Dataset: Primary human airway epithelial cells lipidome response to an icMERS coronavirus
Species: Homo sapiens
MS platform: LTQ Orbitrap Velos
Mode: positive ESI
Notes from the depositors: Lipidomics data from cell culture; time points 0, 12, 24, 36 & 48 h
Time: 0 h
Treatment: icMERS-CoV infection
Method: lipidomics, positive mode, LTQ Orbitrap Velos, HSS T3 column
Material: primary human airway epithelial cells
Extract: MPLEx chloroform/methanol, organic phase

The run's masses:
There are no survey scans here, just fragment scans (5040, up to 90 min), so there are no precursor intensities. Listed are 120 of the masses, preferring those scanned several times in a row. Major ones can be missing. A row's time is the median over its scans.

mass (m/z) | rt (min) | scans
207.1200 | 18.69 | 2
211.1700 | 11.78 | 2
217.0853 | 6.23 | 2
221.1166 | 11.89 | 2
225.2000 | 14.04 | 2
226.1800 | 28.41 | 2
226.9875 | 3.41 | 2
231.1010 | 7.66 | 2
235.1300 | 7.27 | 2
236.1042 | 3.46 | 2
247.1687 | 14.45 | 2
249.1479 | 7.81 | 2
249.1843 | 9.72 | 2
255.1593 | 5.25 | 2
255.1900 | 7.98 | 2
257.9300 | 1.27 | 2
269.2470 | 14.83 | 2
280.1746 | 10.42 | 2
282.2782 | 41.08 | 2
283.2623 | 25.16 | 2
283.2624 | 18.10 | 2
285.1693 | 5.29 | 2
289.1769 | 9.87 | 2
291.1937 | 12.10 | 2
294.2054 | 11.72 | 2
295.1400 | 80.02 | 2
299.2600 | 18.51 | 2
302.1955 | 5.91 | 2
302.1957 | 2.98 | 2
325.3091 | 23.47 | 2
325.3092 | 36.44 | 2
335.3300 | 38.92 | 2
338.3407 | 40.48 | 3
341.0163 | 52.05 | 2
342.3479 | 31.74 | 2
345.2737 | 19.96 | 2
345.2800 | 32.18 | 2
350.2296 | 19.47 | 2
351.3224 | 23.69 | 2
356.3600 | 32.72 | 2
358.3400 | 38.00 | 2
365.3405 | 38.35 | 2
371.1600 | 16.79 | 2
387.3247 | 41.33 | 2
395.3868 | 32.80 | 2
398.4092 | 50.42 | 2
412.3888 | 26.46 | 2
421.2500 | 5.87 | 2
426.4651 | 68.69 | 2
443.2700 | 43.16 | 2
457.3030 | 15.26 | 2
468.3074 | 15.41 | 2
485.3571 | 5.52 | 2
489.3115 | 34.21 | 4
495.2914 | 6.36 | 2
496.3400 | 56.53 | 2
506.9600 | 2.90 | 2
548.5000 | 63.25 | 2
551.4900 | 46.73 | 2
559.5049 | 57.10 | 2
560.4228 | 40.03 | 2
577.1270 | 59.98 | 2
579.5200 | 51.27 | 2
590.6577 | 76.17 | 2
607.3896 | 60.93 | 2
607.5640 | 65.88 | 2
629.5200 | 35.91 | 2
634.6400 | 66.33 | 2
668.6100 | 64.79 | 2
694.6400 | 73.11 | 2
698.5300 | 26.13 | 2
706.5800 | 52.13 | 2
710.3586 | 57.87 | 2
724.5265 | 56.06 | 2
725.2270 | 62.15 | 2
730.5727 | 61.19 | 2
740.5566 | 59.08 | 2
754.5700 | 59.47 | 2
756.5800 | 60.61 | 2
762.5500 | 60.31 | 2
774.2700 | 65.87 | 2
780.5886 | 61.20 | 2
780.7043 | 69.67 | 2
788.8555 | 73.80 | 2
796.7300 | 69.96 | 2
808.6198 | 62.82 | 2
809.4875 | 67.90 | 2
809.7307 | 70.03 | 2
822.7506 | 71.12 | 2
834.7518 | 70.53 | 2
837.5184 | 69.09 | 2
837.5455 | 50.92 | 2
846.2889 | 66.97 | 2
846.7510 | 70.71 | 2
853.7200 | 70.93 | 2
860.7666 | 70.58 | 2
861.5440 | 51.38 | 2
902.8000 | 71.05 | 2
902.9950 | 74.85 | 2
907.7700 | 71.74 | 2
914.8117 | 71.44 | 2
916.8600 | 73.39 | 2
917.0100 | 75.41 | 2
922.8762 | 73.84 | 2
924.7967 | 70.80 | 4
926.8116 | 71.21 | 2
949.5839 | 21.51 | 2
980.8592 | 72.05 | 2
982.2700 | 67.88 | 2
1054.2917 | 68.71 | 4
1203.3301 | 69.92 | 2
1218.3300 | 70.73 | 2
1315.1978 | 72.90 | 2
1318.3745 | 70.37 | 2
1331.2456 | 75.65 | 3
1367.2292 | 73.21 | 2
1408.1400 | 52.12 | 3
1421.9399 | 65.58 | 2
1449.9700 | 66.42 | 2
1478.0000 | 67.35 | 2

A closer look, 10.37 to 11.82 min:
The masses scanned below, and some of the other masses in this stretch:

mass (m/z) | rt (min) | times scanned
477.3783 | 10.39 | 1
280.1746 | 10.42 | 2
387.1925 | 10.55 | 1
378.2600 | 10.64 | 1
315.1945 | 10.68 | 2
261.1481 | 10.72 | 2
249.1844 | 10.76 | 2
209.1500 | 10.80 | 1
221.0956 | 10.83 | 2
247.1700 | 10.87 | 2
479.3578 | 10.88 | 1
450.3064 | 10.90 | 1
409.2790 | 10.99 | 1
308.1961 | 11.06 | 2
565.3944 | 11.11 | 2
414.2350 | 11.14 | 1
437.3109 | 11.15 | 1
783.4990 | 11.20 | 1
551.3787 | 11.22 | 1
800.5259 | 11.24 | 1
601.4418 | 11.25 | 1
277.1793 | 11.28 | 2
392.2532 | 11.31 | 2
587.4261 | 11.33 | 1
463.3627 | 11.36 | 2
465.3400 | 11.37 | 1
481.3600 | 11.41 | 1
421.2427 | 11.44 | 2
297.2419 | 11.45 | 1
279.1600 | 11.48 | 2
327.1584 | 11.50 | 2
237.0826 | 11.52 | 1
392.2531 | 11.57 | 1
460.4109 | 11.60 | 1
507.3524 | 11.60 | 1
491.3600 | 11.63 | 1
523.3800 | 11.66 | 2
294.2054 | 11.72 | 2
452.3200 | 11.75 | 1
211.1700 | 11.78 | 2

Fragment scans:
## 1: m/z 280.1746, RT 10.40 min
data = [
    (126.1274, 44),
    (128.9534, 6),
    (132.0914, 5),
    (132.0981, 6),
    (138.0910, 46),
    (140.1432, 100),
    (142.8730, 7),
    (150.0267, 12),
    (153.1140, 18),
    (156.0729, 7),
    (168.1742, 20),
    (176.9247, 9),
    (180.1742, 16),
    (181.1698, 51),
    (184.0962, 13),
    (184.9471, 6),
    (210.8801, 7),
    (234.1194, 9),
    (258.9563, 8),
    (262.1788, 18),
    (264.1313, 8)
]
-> By mass alone: 140.1432 C9H18N+, 138.0910 C8H12NO+, 126.1274 C8H16N+.

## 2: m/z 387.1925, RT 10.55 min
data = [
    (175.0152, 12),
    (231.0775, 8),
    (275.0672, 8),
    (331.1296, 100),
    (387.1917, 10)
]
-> Candidate ion formulas, none certain: C19H32O6P+, score 0.14.

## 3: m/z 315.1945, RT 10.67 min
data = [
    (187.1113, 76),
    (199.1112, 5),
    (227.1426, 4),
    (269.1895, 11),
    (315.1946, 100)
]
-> C20H26O3, seen as [M+H]+. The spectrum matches 1,4a-dimethyl-9-oxo-7-propan-2-yl-3,4,10,10a-tetrahydro-2H-phenanthrene-1-carboxylic acid, CC(C)c1ccc2c(c1)C(=O)CC1C(C)(C(=O)O)CCCC21C (MSI level 2). Compound class: Lipids and lipid-like molecules > Prenol lipids.
Fragment ions: m/z 187.1113 C13H15O+; m/z 199.1112 C14H15O+; m/z 227.1426 C16H19O+ (loss of C4H8O2); m/z 269.1895 C19H25O+ (loss of CH2O2); m/z 315.1946 C20H27O3+ (precursor)

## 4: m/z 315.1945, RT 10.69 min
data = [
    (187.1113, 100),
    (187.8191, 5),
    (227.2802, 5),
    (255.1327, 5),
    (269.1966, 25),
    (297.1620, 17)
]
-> Likely formula C20H26O3 ([M+H]+, ion C20H27O3+). Estimated probability 0.81.
Fragment ions: m/z 187.1113 C13H15O+
Possible structures for C20H26O3 [M+H]+ (probability): CC(C)c1ccc2c(c1)C(=O)CC1C(C)(C(=O)O)CCCC21C (31%); other (69%)

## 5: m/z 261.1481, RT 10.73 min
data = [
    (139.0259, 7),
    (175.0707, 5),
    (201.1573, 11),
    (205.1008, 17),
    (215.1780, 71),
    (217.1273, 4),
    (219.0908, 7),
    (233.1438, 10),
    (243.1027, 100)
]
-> Composition C16H21O3+; not identified further. This scan alone may not settle the call. Much of the strong signal is not assigned to this ion.

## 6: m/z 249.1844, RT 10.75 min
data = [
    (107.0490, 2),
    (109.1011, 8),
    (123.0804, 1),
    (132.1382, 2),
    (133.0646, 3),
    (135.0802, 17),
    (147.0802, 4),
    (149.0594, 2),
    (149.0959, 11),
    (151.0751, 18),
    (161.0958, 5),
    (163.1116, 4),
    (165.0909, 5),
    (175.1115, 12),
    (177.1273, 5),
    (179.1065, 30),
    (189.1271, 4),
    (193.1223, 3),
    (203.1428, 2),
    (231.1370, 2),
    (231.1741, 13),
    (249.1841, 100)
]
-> Likely formula C16H24O2 ([M+H]+, ion C16H25O2+). Estimated probability 0.97.
Fragment ions: m/z 107.0490 C7H7O+; m/z 109.1011 C8H13+; m/z 123.0804 C8H11O+; m/z 133.0646 C9H9O+; m/z 135.0802 C9H11O+; m/z 147.0802 C10H11O+; m/z 149.0594 C9H9O2+; m/z 149.0959 C10H13O+; m/z 151.0751 C9H11O2+ (loss of C7H14); m/z 161.0958 C11H13O+ (loss of C5H12O); m/z 163.1116 C11H15O+ (loss of C5H10O); m/z 165.0909 C10H13O2+ (loss of C6H12); m/z 175.1115 C12H15O+ (loss of C4H10O); m/z 177.1273 C12H17O+ (loss of C4H8O); m/z 179.1065 C11H15O2+ (loss of C5H10); m/z 189.1271 C13H17O+ (loss of C3H8O); m/z 193.1223 C12H17O2+ (loss of C4H8); m/z 203.1428 C14H19O+ (loss of C2H6O); m/z 231.1741 C16H23O+ (loss of H2O); m/z 249.1841 C16H25O2+ (precursor)

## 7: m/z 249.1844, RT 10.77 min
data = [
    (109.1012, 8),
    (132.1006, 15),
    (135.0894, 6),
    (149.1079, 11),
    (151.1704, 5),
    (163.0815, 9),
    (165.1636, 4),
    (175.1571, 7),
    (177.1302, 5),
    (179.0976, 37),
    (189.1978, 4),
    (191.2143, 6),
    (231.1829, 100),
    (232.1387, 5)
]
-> Composition C16H25O2+; not identified further. This scan alone may not settle the call. Much of the strong signal is not assigned to this ion.

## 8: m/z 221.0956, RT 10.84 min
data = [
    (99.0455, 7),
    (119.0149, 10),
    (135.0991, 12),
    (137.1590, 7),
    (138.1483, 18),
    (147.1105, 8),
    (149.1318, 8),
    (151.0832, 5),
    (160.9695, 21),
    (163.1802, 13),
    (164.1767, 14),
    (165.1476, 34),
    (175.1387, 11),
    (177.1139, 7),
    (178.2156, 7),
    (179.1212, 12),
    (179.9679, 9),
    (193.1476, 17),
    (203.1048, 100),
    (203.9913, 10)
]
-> Composition C16H13O+; not identified further. This scan alone may not settle the call. Much of the strong signal is not assigned to this ion.

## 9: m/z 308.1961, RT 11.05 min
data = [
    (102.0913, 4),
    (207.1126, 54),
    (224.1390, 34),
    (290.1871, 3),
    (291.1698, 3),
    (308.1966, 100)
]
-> Likely formula C16H25N3O3 ([M+H]+, ion C16H26N3O3+). Estimated probability 0.98.
Fragment ions: m/z 102.0913 C5H12NO+; m/z 207.1126 C11H15N2O2+; m/z 224.1390 C11H18N3O2+ (loss of C5H8O); m/z 290.1871 C16H24N3O2+ (loss of H2O); m/z 291.1698 C16H23N2O3+ (loss of NH3); m/z 308.1966 C16H26N3O3+ (precursor)

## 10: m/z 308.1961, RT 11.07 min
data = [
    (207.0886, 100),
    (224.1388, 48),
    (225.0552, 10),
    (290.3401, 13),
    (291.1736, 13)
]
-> Likely formula C16H25N3O3 ([M+H]+, ion C16H26N3O3+). This scan alone may not settle the call. Estimated probability 0.91.
Fragment ions: m/z 207.0886 C11H13NO3+•; m/z 224.1388 C11H18N3O2+ (loss of C5H8O)

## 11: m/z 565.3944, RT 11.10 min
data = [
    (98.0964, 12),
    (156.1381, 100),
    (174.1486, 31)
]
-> By mass alone: 174.1486 C9H20NO2+, 156.1381 C9H18NO+, 98.0964 C6H12N+. Candidate ion formulas, none certain: C30H53N4O6+, score 0.36.

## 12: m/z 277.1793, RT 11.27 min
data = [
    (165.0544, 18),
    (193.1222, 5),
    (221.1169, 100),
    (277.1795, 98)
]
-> Composition C17H25O3+; not identified further. Estimated probability 1.00.
Fragment ions: m/z 165.0544 C9H9O3+; m/z 193.1222 C12H17O2+ (loss of C5H8O); m/z 221.1169 C13H17O3+ (loss of C4H8); m/z 277.1795 C17H25O3+ (precursor)

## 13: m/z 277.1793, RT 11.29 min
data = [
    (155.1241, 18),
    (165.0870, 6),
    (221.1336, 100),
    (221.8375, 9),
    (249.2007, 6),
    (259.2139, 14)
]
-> Composition C17H25O3+; not identified further. This scan alone may not settle the call.

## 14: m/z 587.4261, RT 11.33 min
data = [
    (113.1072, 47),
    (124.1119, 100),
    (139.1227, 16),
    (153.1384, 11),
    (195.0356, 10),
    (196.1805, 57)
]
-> By mass alone: 153.1384 C9H17N2+, 139.1227 C8H15N2+, 124.1119 C8H14N+, 113.1072 C6H13N2+.

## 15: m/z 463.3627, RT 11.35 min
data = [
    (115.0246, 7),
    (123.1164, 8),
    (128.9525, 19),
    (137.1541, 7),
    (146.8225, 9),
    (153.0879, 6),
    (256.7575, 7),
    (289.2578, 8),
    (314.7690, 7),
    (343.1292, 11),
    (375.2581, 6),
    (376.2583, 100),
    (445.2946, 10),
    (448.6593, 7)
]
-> By mass alone: 123.1164 C9H15+. Candidate ion formulas, none certain: C26H47N4O3+, score 0.09.

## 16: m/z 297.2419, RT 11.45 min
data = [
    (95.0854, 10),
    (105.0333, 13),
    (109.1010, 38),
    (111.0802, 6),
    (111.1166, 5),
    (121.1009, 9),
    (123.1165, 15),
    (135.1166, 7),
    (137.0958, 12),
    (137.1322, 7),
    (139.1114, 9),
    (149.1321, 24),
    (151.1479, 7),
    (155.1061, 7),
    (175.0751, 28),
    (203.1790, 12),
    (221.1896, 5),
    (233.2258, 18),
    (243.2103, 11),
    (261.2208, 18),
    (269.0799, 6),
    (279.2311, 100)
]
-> Composition C18H33O3+; not identified further. Estimated probability 1.00.
Fragment ions: m/z 95.0854 C7H11+; m/z 105.0333 C7H5O+; m/z 109.1010 C8H13+; m/z 111.0802 C7H11O+; m/z 111.1166 C8H15+; m/z 121.1009 C9H13+; m/z 123.1165 C9H15+; m/z 135.1166 C10H15+; m/z 137.0958 C9H13O+; m/z 137.1322 C10H17+; m/z 139.1114 C9H15O+; m/z 149.1321 C11H17+; m/z 151.1479 C11H19+; m/z 155.1061 C9H15O2+; m/z 203.1790 C15H23+; m/z 221.1896 C15H25O+ (loss of C3H8O2); m/z 233.2258 C17H29+ (loss of CH2O2 + H2O); m/z 243.2103 C18H27+ (loss of 3 H2O); m/z 261.2208 C18H29O+ (loss of 2 H2O); m/z 279.2311 C18H31O2+ (loss of H2O)

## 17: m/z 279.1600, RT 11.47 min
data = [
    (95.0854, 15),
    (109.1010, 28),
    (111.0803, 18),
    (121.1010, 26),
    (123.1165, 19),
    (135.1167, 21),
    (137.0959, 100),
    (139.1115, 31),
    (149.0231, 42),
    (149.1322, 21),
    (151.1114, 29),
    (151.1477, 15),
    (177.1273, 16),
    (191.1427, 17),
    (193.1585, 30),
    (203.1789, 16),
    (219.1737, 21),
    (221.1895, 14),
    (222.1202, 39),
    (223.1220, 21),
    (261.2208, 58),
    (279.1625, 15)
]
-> By mass alone: 151.1477 C11H19+, 151.1114 C10H15O+, 149.1322 C11H17+, 139.1115 C9H15O+, 137.0959 C9H13O+, 135.1167 C10H15+, 123.1165 C9H15+, 121.1010 C9H13+, 111.0803 C7H11O+, 109.1010 C8H13+, 95.0854 C7H11+.

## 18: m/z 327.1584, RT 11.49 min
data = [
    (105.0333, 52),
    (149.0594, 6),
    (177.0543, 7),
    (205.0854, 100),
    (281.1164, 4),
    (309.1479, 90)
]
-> Composition C20H23O4+; not identified further. Estimated probability 1.00. Class: Organooxygen compounds.
Fragment ions: m/z 105.0333 C7H5O+; m/z 149.0594 C9H9O2+; m/z 177.0543 C10H9O3+; m/z 205.0854 C12H13O3+; m/z 281.1164 C18H17O3+ (loss of C2H6O); m/z 309.1479 C20H21O3+ (loss of H2O)

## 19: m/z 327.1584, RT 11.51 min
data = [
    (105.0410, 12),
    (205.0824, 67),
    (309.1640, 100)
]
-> Composition C20H23O4+; not identified further. This scan alone may not settle the call. Much of the strong signal is not assigned to this ion.

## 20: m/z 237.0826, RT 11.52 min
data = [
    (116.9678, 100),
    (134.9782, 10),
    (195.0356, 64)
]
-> Likely inorganic or metal-containing ion. Estimated probability 0.93.

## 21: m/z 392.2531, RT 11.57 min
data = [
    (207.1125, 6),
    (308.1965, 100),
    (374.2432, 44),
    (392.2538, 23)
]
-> Composition C21H34N3O4+; not identified further. Estimated probability 1.00.
Fragment ions: m/z 207.1125 C11H15N2O2+; m/z 308.1965 C16H26N3O3+ (loss of C5H8O); m/z 374.2432 C21H32N3O3+ (loss of H2O); m/z 392.2538 C21H34N3O4+ (precursor)

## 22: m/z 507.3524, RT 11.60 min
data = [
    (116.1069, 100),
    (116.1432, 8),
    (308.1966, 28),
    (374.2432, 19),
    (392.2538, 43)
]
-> By mass alone: 116.1432 C7H18N+, 116.1069 C6H14NO+. Candidate ion formulas, none certain: C27H47N4O5+, score 0.29.

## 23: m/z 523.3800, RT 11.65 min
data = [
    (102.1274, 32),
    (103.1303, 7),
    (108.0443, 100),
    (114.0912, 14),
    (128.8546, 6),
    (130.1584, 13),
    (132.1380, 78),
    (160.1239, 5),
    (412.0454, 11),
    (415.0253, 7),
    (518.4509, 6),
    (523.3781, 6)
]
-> By mass alone: 132.1380 C7H18NO+, 130.1584 C8H20N+, 114.0912 C6H12NO+, 108.0443 C6H6NO+, 102.1274 C6H16N+.

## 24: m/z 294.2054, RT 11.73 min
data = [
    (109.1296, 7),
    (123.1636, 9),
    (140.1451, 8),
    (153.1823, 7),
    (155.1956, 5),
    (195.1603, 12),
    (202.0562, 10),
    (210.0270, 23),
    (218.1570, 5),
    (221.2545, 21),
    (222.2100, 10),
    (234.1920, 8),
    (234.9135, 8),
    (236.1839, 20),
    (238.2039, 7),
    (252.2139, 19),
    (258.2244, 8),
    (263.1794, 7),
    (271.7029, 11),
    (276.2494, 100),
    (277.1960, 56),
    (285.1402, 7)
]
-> Ion formula probably C17H28NO3+. Much of the strong signal is not assigned to this ion.

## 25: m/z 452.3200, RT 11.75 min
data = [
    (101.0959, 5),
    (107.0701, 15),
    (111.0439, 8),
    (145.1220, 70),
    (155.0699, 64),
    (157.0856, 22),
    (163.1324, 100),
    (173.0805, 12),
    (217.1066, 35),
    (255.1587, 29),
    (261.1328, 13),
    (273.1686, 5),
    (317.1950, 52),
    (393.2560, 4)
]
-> [M+NH4]+ of C22H42O8: Bis[2-(2-butoxyethoxy)ethyl] hexandioate, CCCCOCCOCCOC(=O)CCCCC(=O)OCCOCCOCCCC, or an isomer much like it. Estimated probability 0.94.
Fragment ions: m/z 101.0959 C6H13O+; m/z 107.0701 C4H11O3+; m/z 111.0439 C6H7O2+; m/z 145.1220 C8H17O2+; m/z 155.0699 C8H11O3+; m/z 157.0856 C8H13O3+; m/z 163.1324 C8H19O3+; m/z 173.0805 C8H13O4+; m/z 217.1066 C10H17O5+
Possible structures for C22H42O8 [M+NH4]+ (probability): Bis[2-(2-butoxyethoxy)ethyl] hexandioate, CCCCOCCOCCOC(=O)CCCCC(=O)OCCOCCOCCCC (36%); bis[2-[2-(2-methylpropoxy)ethoxy]ethyl] hexanedioate, CC(C)COCCOCCOC(=O)CCCCC(=O)OCCOCCOCC(C)C (7%); bis[2-(2-butoxyethoxy)ethyl] 3-methylpentanedioate, CCCCOCCOCCOC(=O)CC(C)CC(=O)OCCOCCOCCCC (3%); other (54%)

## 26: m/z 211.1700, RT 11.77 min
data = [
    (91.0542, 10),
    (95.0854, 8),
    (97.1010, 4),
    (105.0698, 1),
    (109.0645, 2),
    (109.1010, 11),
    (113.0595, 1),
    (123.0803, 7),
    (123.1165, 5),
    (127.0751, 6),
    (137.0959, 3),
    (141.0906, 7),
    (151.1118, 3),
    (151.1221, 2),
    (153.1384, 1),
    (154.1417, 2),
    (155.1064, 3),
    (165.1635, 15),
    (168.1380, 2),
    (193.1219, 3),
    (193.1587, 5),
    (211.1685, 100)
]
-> By mass alone: 165.1635 C12H21+, 155.1064 C9H15O2+, 151.1118 C10H15O+, 141.0906 C8H13O2+, 137.0959 C9H13O+, 127.0751 C7H11O2+, 123.1165 C9H15+, 123.0803 C8H11O+, 113.0595 C6H9O2+, 109.1010 C8H13+, 109.0645 C7H9O+, 97.1010 C7H13+, 95.0854 C7H11+.

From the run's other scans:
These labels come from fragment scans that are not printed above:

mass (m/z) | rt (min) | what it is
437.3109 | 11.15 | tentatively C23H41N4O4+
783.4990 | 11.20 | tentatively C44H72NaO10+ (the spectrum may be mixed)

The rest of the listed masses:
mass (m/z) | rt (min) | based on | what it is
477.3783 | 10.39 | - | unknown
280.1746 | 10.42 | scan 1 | unknown
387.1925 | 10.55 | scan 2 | unknown
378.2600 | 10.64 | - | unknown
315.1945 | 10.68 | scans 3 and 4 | putatively 1,4a-dimethyl-9-oxo-7-propan-2-yl-3,4,10,10a-tetrahydro-2H-phenanthrene-1-carboxylic acid, C20H26O3 [M+H]+
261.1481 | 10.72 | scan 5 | probably C16H21O3+ (the spectrum may be mixed)
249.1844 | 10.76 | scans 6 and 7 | probably C16H24O2 [M+H]+
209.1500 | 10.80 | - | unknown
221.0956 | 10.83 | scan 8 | probably C16H13O+ (the spectrum may be mixed)
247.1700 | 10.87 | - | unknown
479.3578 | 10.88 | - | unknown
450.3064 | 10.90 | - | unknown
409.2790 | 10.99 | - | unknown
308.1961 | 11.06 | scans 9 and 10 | probably C16H25N3O3 [M+H]+
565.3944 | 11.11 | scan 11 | unknown
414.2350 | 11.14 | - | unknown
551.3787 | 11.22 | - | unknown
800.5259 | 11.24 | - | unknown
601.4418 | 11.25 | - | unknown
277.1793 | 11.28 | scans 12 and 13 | C17H25O3+
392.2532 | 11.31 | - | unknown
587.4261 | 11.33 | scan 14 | unknown
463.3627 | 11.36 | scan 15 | unknown
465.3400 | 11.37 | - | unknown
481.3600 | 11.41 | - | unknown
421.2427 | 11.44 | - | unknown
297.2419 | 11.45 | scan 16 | C18H33O3+
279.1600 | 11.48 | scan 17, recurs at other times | unknown (perhaps background, or a peak's tail)
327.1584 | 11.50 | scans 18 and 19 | C20H23O4+
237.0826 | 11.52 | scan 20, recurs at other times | probably an inorganic or metal-containing ion (perhaps background, or a peak's tail)
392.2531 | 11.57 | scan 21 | C21H34N3O4+
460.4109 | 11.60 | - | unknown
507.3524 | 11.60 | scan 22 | unknown
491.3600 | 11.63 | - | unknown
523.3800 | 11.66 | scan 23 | unknown
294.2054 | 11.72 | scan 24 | tentatively C17H28NO3+ (the spectrum may be mixed)
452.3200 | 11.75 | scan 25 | Bis[2-(2-butoxyethoxy)ethyl] hexandioate or an isomer, C22H42O8 [M+NH4]+, usually a lab contaminant
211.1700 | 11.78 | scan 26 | unknown